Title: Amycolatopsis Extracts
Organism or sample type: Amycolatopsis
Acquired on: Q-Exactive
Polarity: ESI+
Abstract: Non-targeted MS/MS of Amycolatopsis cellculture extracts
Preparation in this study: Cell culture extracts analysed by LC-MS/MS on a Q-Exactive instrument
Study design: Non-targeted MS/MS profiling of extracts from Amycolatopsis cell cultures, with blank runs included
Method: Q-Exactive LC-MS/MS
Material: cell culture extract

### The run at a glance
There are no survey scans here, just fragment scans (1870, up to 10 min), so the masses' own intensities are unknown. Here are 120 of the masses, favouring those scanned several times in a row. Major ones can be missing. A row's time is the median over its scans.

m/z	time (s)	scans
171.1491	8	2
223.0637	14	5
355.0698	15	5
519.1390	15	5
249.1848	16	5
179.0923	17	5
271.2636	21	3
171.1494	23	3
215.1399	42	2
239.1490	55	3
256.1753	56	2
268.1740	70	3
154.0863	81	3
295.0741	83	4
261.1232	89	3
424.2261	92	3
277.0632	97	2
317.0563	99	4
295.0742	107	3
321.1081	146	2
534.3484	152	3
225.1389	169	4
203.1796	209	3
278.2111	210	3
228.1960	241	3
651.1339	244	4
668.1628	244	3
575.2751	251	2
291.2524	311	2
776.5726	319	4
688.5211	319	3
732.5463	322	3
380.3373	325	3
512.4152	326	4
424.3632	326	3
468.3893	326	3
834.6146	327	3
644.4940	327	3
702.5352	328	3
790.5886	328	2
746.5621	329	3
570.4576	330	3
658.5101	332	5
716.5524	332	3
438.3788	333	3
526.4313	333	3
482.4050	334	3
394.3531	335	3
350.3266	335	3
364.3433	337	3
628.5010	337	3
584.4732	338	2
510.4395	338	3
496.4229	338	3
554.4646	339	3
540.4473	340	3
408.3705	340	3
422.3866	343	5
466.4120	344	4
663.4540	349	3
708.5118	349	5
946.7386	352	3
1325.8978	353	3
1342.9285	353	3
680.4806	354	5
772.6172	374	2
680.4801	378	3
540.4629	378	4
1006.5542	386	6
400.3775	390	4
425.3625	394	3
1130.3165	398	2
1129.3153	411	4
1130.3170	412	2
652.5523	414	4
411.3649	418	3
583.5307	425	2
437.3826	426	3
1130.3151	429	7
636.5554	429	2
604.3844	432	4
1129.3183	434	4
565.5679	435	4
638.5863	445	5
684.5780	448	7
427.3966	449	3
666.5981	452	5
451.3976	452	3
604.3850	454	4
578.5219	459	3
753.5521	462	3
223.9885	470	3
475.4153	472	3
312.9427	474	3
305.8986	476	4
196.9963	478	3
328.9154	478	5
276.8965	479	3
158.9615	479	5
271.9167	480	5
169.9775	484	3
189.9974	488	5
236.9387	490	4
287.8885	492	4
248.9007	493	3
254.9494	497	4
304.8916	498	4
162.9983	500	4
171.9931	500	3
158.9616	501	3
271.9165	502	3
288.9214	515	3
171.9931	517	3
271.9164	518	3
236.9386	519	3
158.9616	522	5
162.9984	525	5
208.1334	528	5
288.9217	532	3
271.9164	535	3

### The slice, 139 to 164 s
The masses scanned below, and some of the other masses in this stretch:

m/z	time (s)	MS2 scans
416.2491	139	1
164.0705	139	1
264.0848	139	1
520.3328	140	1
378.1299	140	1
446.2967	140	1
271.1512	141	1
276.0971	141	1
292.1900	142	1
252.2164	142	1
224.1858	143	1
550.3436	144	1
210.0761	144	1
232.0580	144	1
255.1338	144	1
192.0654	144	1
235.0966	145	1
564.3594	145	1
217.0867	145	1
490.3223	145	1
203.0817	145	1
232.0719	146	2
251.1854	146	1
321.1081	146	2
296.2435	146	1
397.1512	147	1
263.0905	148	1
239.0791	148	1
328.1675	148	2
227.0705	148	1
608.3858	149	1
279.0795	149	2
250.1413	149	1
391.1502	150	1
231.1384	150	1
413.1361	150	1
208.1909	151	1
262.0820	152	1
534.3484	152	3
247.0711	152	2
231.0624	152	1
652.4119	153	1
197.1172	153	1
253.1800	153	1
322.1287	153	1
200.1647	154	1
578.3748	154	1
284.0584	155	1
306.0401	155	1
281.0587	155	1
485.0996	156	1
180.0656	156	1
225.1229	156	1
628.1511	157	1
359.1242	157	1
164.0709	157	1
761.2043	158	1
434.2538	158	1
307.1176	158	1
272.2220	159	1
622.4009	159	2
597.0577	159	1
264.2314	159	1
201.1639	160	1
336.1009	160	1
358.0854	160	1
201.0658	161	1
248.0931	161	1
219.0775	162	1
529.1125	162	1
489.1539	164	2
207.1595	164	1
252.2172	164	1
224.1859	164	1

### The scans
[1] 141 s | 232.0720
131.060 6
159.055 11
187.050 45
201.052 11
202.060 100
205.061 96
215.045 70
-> C11H10N3O3+; most likely C11H9N3O3 as [M+H]+. No structure assigned. Confidence 0.95.
Annotated peaks:
  131.060 C8H7N2+
  159.055 C9H7N2O+
  187.050 C10H7N2O2+
  201.052 C10H7N3O2+•
  205.061 C10H9N2O3+
  215.045 C11H7N2O3+
Possible structures for C11H9N3O3 [M+H]+ (probability):
  NC(=O)c1cc(O)c(O)c(-c2ccccn2)n1 (in silico), p=0.11
  not listed, p=0.89

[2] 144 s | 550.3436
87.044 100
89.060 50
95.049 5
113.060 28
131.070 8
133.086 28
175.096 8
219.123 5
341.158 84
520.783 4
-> C23H52NO13+; most likely C23H48O13 as [M+NH4]+. No structure assigned. Confidence 0.71.
Annotated peaks:
  87.044 C4H7O2+
  89.060 C4H9O2+
  95.049 C6H7O+
  113.060 C6H9O2+
  131.070 C6H11O3+
  133.086 C6H13O3+
  175.096 C8H15O4+
  219.123 C10H19O5+
Possible structures for C23H48O13 [M+NH4]+ (probability):
  COC(O)COCCOCCOCCOCCOCCOCCOCCOCCOCCOCCO, p=0.18
  OCCOCCOCCOCC(COCCOCCO)(COCCOCCO)COCCOCCO, p=0.04
  not listed, p=0.78

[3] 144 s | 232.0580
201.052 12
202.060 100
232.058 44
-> C10H11NNaO4+; most likely C10H11NO4 as [M+Na]+. No structure assigned.

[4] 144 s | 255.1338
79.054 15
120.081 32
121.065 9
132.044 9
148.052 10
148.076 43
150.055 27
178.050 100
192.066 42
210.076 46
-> Tentative composition C12H19N2O4+. Confidence 0.86.
Annotated peaks:
  79.054 C6H7+
  120.081 C8H10N+
  121.065 C8H9O+
  132.044 C8H6NO+
  148.076 C9H10NO+
  150.055 C8H8NO2+
  178.050 C9H8NO3+
  192.066 C10H10NO3+
  210.076 C10H12NO4+

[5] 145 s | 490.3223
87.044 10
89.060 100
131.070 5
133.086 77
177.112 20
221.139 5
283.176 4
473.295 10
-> Likely COCCOCCOCCOCCOCCOCCOCCOCCOCCOCCO (C21H44O11, [M+NH4]+). Confidence 0.72. Class: Organooxygen compounds.
Annotated peaks:
  87.044 C4H7O2+
  89.060 C4H9O2+
  131.070 C6H11O3+
  133.086 C6H13O3+
  177.112 C8H17O4+
  221.139 C10H21O5+
  473.295 C21H45O11+
Possible structures for C21H44O11 [M+NH4]+ (probability):
  COCCOCCOCCOCCOCCOCCOCCOCCOCCOCCO, p=0.72
  not listed, p=0.28

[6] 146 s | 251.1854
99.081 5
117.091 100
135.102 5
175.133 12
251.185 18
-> Composition C12H27O5+; not identified further. Confidence 1.00. Class: Organooxygen compounds.
Annotated peaks:
  99.081 C6H11O+
  117.091 C6H13O2+
  135.102 C6H15O3+
  175.133 C9H19O3+
  251.185 precursor

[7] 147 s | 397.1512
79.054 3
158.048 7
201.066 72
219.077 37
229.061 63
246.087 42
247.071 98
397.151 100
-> C20H21N4O5+; most likely C20H20N4O5 as [M+H]+. No structure assigned. Confidence 0.72.
Annotated peaks:
  201.066 C11H9N2O2+
  219.077 C11H11N2O3+
  229.061 C12H9N2O3+
  246.087 C12H12N3O3+
  247.071 C12H11N2O4+
  397.151 precursor

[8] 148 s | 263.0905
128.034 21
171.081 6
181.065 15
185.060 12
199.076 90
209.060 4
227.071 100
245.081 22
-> Composition C14H15O5+; not identified further. Possibly formed in the source. Confidence 0.99.
Annotated peaks:
  171.081 C12H11O+
  181.065 C13H9O+
  185.060 C12H9O2+
  199.076 C13H11O2+
  209.060 C14H9O2+
  227.071 C14H11O3+
  245.081 C14H13O4+

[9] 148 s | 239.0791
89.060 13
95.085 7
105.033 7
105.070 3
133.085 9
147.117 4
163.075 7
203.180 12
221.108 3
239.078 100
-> Composition C12H12N2NaO2+; not identified further. This ion alone may not settle the call.

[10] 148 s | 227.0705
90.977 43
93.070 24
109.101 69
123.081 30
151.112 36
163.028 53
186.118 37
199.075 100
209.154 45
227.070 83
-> Tentative composition C14H11O3+. Much of the strong signal is not assigned to this ion.

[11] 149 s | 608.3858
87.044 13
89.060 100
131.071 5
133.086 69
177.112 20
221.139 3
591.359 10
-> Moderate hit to HO-PEG13-OH, OCCOCCOCCOCCOCCOCCOCCOCCOCCOCCOCCOCCOCCO; C26H54O14 as [M+NH4]+. The formula is firmer than the structure.
Annotated peaks:
  87.044 C4H7O2+
  89.060 C4H9O2+
  133.086 C6H13O3+
  177.112 C8H17O4+
  221.139 C10H21O5+

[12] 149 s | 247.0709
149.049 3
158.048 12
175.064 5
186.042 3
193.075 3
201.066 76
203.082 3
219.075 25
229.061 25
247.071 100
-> C12H11N2O4+; most likely C12H10N2O4 as [M+H]+. No structure assigned. Confidence 0.96.
Annotated peaks:
  158.048 C9H6N2O+•
  201.066 C11H9N2O2+
  203.082 C11H11N2O2+
  229.061 C12H9N2O3+
  247.071 precursor
Possible structures for C12H10N2O4 [M+H]+ (probability):
  Dipyrimicin A, COc1cc(C(=O)O)nc(-c2ccccn2)c1O, p=0.38
  COc1cccc2c1OCc1nc(C(=O)O)cn1-2, p=0.05
  COc1ccc2c(c1)-c1n[nH]c(C(=O)O)c1CO2, p=0.03
  COC1=CC(=O)c2nc(C(=O)O)cc(C)c2C1=N (in silico), p=0.03
  not listed, p=0.51

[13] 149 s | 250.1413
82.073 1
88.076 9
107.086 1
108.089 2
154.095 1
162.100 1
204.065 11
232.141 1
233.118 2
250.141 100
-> Composition C12H21NNaO3+; not identified further. This ion alone may not settle the call.

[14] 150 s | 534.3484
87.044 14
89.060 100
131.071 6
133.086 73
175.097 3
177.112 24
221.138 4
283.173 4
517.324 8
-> C23H52NO12+; most likely C23H48O12 as [M+NH4]+. No structure assigned. Confidence 0.99.
Annotated peaks:
  87.044 C4H7O2+
  89.060 C4H9O2+
  131.071 C6H11O3+
  133.086 C6H13O3+
  177.112 C8H17O4+
  221.138 C10H21O5+
  517.324 C23H49O12+

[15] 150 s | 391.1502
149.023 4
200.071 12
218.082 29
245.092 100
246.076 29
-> Tentative composition C19H23N2O7+. Confidence 0.53.
Annotated peaks:
  200.071 C12H10NO2+
  218.082 C12H12NO3+
  245.092 C13H13N2O3+
  246.076 C13H12NO4+

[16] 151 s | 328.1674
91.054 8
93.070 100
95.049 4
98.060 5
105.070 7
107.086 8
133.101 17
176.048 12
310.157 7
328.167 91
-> Fragments with one fitting formula: 133.101 C10H13+, 107.086 C8H11+, 105.070 C8H9+, 93.070 C7H9+, 91.054 C7H7+. Ranked ion formulas (unconfirmed): C16H27NO4P+, score 0.20; C18H22N3O3+, score 0.19.

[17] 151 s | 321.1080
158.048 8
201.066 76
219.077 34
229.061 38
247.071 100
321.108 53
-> C15H17N2O6+; most likely C15H16N2O6 as [M+H]+. No structure assigned. Confidence 0.89.
Annotated peaks:
  201.066 C11H9N2O2+
  219.077 C11H11N2O3+
  229.061 C12H9N2O3+
  247.071 C12H11N2O4+
  321.108 precursor
Possible structures for C15H16N2O6 [M+H]+ (probability):
  COc1cc(C(=O)OCC(O)CO)nc(-c2ccccn2)c1O (in silico), p=0.12
  not listed, p=0.88

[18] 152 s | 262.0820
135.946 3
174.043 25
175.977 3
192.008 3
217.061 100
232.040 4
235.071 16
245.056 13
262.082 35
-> C12H12N3O4+; most likely C12H11N3O4 as [M+H]+. No structure assigned. Confidence 0.82.
Annotated peaks:
  174.043 C9H6N2O2+•
  217.061 C11H9N2O3+
  235.071 C11H11N2O4+
  245.056 C12H9N2O4+
  262.082 precursor

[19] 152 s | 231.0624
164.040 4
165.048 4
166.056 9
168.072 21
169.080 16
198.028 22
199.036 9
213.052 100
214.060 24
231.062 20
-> C9H15N2OS2+; most likely C9H14N2OS2 as [M+H]+. No structure assigned. Confidence 0.98.
Annotated peaks:
  165.048 C8H9N2S+
  168.072 C8H12N2S+•
  169.080 C8H13N2S+
  198.028 C8H10N2S2+•
  199.036 C8H11N2S2+
  213.052 C9H13N2S2+
  214.060 C9H14N2S2+•
  231.062 precursor

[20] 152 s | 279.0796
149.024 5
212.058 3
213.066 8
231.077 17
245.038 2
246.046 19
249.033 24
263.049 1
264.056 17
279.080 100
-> C13H15N2O3S+; most likely C13H14N2O3S as [M+H]+. No structure assigned. Confidence 0.96.
Annotated peaks:
  149.024 C8H5O3+
  212.058 C12H8N2O2+•
  213.066 C12H9N2O2+
  231.077 C12H11N2O3+
  245.038 C12H9N2O2S+
  246.046 C12H10N2O2S+•
  249.033 C11H9N2O3S+
  263.049 C12H11N2O3S+
  264.056 C12H12N2O3S+•
  279.080 precursor
Possible structures for C13H14N2O3S [M+H]+ (probability):
  6,7,8-trimethoxy-4H-indeno[1,2-d][1,3]thiazol-2-amine, COc1cc2c(c(OC)c1OC)-c1nc(N)sc1C2, p=0.09
  5,6,7-trimethoxy-4H-indeno[1,2-d][1,3]thiazol-2-amine, COc1cc2c(c(OC)c1OC)Cc1sc(N)nc1-2, p=0.05
  not listed, p=0.86

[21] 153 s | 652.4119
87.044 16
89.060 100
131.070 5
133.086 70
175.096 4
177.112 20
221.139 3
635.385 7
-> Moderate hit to HO-PEG14-OH, C(COCCOCCO)OCCOCCOCCOCCOCCOCCOCCOCCOCCOCCOCCO; C28H58O15 as [M+NH4]+. The formula is firmer than the structure.
Annotated peaks:
  87.044 C4H7O2+
  89.060 C4H9O2+
  131.070 C6H11O3+
  133.086 C6H13O3+
  175.096 C8H15O4+
  177.112 C8H17O4+
  221.139 C10H21O5+
  635.385 C28H59O15+

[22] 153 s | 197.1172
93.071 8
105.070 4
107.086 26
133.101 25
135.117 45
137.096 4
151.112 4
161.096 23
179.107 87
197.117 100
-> [M+H]+ of Loliolide (C11H16O3); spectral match. CC1(C)CC(O)CC2(C)OC(=O)C=C12.
Annotated peaks:
  105.070 C8H9+
  107.086 C8H11+
  133.101 C10H13+
  135.117 C10H15+
  137.096 C9H13O+
  151.112 C10H15O+
  161.096 C11H13O+
  179.107 C11H15O2+
  197.117 precursor

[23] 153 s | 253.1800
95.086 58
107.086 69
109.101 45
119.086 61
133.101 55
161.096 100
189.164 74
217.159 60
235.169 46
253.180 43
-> C15H25O3+; most likely C15H24O3 as [M+H]+. No structure assigned. Confidence 0.95.
Annotated peaks:
  95.086 C7H11+
  107.086 C8H11+
  109.101 C8H13+
  119.086 C9H11+
  133.101 C10H13+
  189.164 C14H21+
  217.159 C15H21O+
  235.169 C15H23O2+
  253.180 precursor

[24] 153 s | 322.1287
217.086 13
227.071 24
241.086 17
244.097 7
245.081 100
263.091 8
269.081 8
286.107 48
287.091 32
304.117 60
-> Composition C16H20NO6+; not identified further. Confidence 1.00.
Annotated peaks:
  217.086 C13H13O3+
  227.071 C14H11O3+
  241.086 C15H13O3+
  244.097 C14H14NO3+
  245.081 C14H13O4+
  263.091 C14H15O5+
  269.081 C16H13O4+
  286.107 C16H16NO4+
  287.091 C16H15O5+
  304.117 C16H18NO5+

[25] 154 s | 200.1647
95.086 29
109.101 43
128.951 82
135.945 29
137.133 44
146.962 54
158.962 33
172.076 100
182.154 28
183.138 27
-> Composition C11H22NO2+; not identified further.

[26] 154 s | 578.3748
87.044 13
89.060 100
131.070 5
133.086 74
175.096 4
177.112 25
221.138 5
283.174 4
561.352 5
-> C25H56NO13+; most likely C25H52O13 as [M+NH4]+. No structure assigned. Confidence 1.00.
Annotated peaks:
  87.044 C4H7O2+
  89.060 C4H9O2+
  131.070 C6H11O3+
  133.086 C6H13O3+
  175.096 C8H15O4+
  177.112 C8H17O4+
  221.138 C10H21O5+
  561.352 C25H53O13+

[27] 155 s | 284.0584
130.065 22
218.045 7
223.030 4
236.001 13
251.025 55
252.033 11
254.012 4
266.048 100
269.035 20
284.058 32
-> Reads as metal adduct ion. Confidence 0.61.

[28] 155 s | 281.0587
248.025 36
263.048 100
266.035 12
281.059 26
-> C12H13N2O4S+; most likely C12H12N2O4S as [M+H]+. No structure assigned. Confidence 0.97.
Annotated peaks:
  248.025 C11H8N2O3S+•
  263.048 C12H11N2O3S+
  266.035 C11H10N2O4S+•
  281.059 precursor

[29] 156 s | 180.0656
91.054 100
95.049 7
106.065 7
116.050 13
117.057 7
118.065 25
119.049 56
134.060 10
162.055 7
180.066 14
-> Composition C9H10NO3+; not identified further. Confidence 1.00.
Annotated peaks:
  91.054 C7H7+
  95.049 C6H7O+
  106.065 C7H8N+
  116.050 C8H6N+
  118.065 C8H8N+
  119.049 C8H7O+
  134.060 C8H8NO+
  162.055 C9H8NO2+
  180.066 precursor

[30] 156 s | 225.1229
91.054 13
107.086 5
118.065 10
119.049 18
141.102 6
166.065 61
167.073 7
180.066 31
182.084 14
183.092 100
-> Precursor loses C2H7N to 180.066. Fragments with one fitting formula: 118.065 C8H8N+, 91.054 C7H7+.

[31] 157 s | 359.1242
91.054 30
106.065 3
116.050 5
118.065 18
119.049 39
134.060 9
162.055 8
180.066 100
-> Tentative composition C18H19N2O6+. Confidence 0.76.
Annotated peaks:
  91.054 C7H7+
  116.050 C8H6N+
  118.065 C8H8N+
  119.049 C8H7O+
  134.060 C8H8NO+
  162.055 C9H8NO2+
  180.066 C9H10NO3+

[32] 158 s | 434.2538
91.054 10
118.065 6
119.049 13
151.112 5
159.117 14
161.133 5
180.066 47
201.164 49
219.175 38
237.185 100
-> Composition C24H36NO6+; not identified further. Confidence 0.98.
Annotated peaks:
  91.054 C7H7+
  118.065 C8H8N+
  119.049 C8H7O+
  151.112 C10H15O+
  159.117 C12H15+
  161.133 C12H17+
  180.066 C9H10NO3+
  201.164 C15H21+
  219.175 C15H23O+
  237.185 C15H25O2+

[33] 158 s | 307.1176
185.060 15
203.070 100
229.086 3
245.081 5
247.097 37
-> C16H19O6+; most likely C16H18O6 as [M+H]+. No structure assigned. Confidence 0.94.
Annotated peaks:
  185.060 C12H9O2+
  203.070 C12H11O3+
  245.081 C14H13O4+
  247.097 C14H15O4+
Possible structures for C16H18O6 [M+H]+ (probability):
  Fogacin, CC1OC(CC(=O)O)Cc2cc3c(c(O)c21)C(=O)CCC3O, p=0.24
  CC1OC(CC(=O)O)CC2Cc3cccc(O)c3C(=O)C21O (in silico), p=0.12
  not listed, p=0.64

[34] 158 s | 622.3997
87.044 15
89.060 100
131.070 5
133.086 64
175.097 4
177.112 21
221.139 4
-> C27H60NO14+; most likely C27H56O14 as [M+NH4]+. No structure assigned. Confidence 0.95. Class: Organooxygen compounds.
Annotated peaks:
  87.044 C4H7O2+
  89.060 C4H9O2+
  131.070 C6H11O3+
  133.086 C6H13O3+
  175.097 C8H15O4+
  177.112 C8H17O4+
  221.139 C10H21O5+

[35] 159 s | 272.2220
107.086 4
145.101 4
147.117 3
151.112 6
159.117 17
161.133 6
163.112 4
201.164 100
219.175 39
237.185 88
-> C15H30NO3+; most likely C15H26O3 as [M+NH4]+. No structure assigned. Confidence 0.96.
Annotated peaks:
  107.086 C8H11+
  145.101 C11H13+
  159.117 C12H15+
  161.133 C12H17+
  201.164 C15H21+
  219.175 C15H23O+
  237.185 C15H25O2+

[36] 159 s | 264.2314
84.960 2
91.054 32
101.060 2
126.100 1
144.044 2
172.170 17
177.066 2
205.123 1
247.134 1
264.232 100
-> C17H30NO+; most likely C17H30NO as [M]+. No structure assigned. Confidence 0.81.
Annotated peaks:
  91.054 C7H7+
  172.170 C10H22NO+
  264.232 precursor
Possible structures for C17H30NO [M]+ (probability):
  C[N+](C)(CCCCCCCCO)Cc1ccccc1 (in silico), p=0.14
  not listed, p=0.86

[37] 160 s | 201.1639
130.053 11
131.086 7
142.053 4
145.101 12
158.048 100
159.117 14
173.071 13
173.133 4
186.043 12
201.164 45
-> Tentative composition C15H21+.

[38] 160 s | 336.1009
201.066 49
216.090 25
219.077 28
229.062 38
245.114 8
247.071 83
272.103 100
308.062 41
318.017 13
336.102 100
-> Ranked ion formulas (unconfirmed): C15H18N3O4S+, score 0.83. If right, neutral C15H17N3O4S, [M+H]+. Assuming C15H18N3O4S+: peaks explained: 272.103 C14H14N3O3+, 247.071 C12H11N2O4+, 229.062 C12H9N2O3+, 219.077 C11H11N2O3+, 201.066 C11H9N2O2+.

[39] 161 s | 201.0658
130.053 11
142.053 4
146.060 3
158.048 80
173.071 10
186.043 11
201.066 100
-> Composition C11H9N2O2+; not identified further. Confidence 1.00.
Annotated peaks:
  130.053 C8H6N2+•
  158.048 C9H6N2O+•
  173.071 C10H9N2O+
  186.043 C10H6N2O2+•
  201.066 precursor

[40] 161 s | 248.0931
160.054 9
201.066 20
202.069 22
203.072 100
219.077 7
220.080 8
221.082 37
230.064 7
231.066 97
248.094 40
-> Precursor loses NH3 to 231.066, HCN to 221.082, CH3NO to 203.072.

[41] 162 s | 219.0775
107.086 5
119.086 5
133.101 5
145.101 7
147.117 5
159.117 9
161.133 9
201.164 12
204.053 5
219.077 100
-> Tentative composition C11H11N2O3+. This ion alone may not settle the call.

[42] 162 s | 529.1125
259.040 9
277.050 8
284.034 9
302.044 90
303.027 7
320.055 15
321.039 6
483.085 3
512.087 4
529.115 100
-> Ranked ion formulas (unconfirmed): C21H25N2O12S+, score 0.39.

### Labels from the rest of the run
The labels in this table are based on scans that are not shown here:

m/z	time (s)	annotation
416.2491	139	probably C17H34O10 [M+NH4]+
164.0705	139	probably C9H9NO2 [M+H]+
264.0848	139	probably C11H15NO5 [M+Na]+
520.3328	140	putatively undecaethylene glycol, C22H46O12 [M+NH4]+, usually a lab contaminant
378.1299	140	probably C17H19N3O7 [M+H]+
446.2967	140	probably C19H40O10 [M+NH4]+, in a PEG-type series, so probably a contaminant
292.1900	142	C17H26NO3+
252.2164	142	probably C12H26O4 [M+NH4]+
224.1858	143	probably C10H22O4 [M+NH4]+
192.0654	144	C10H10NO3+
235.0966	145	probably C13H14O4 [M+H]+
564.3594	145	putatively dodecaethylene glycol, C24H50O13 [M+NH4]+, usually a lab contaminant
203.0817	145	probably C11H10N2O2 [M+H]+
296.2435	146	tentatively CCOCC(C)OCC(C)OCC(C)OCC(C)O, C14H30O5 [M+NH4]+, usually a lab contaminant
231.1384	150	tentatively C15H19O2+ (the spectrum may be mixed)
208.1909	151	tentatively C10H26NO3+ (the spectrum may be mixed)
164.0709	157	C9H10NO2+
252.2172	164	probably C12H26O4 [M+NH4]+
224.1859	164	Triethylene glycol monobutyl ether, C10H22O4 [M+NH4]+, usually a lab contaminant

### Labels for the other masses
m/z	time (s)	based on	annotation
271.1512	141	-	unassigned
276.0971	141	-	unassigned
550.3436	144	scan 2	probably C23H48O13 [M+NH4]+, in a PEG-type series, so probably a contaminant
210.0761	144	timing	probably [M+H]+ of the molecule that gives 232.0580 (C10H11NO4)
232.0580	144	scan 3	probably C10H11NO4 [M+Na]+
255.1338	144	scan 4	tentatively C12H19N2O4+
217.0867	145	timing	probably [M+H-H2O]+ of the molecule that gives 235.0966 (C13H14O4)
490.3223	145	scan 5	likely COCCOCCOCCOCCOCCOCCOCCOCCOCCOCCO, C21H44O11 [M+NH4]+, usually a lab contaminant
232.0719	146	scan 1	probably C11H9N3O3 [M+H]+
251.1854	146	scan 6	C12H27O5+
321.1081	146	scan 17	probably C15H16N2O6 [M+H]+
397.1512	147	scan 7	probably C20H20N4O5 [M+H]+
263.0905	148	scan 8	C14H15O5+
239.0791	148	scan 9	probably C12H12N2NaO2+
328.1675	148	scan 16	unassigned
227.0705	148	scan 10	tentatively C14H11O3+ (the spectrum may be mixed)
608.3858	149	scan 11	tentatively HO-PEG13-OH or an isomer, C26H54O14 [M+NH4]+, usually a lab contaminant
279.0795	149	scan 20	probably C13H14N2O3S [M+H]+
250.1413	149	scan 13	probably C12H21NNaO3+
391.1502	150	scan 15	tentatively C19H23N2O7+
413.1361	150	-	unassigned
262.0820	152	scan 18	probably C12H11N3O4 [M+H]+
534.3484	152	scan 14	probably C23H48O12 [M+NH4]+, in a PEG-type series, so probably a contaminant
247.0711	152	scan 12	probably C12H10N2O4 [M+H]+
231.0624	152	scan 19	probably C9H14N2OS2 [M+H]+
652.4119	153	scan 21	tentatively HO-PEG14-OH or an isomer, C28H58O15 [M+NH4]+, usually a lab contaminant
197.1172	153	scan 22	putatively Loliolide, C11H16O3 [M+H]+
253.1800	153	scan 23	probably C15H24O3 [M+H]+
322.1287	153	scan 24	C16H20NO6+
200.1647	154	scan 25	probably C11H22NO2+
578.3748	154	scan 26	probably C25H52O13 [M+NH4]+, in a PEG-type series, so probably a contaminant
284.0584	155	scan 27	probably a metal adduct ion
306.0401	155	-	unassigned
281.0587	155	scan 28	probably C12H12N2O4S [M+H]+
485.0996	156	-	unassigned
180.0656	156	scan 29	C9H10NO3+
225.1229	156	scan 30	unassigned
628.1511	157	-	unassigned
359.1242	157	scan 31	tentatively C18H19N2O6+
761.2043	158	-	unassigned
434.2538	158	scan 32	C24H36NO6+
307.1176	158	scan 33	probably C16H18O6 [M+H]+
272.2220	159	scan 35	probably C15H26O3 [M+NH4]+
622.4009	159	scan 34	probably C27H56O14 [M+NH4]+, in a PEG-type series, so probably a contaminant
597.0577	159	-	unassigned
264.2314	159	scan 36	probably C17H30NO [M]+
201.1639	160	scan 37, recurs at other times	tentatively C15H21+ (perhaps background, or a peak's tail)
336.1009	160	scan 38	unassigned
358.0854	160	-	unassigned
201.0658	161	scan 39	C11H9N2O2+
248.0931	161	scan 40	unassigned
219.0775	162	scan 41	tentatively C11H11N2O3+
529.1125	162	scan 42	unassigned
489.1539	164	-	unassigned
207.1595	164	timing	probably [M+H]+ of the molecule that gives 224.1859 (Triethylene glycol monobutyl ether), usually a lab contaminant

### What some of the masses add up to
- At 144 s, 2 masses probably come from one molecule, C10H11NO4: 232.0580 [M+Na]+ and 210.0761 [M+H]+.
- At 145 s, 2 masses probably come from one molecule, C13H14O4: 235.0966 [M+H]+ and 217.0867 [M+H-H2O]+.
- At 164 s, 2 masses probably come from one molecule, Triethylene glycol monobutyl ether (C10H22O4), usually a lab contaminant: 224.1859 [M+NH4]+ and 207.1595 [M+H]+.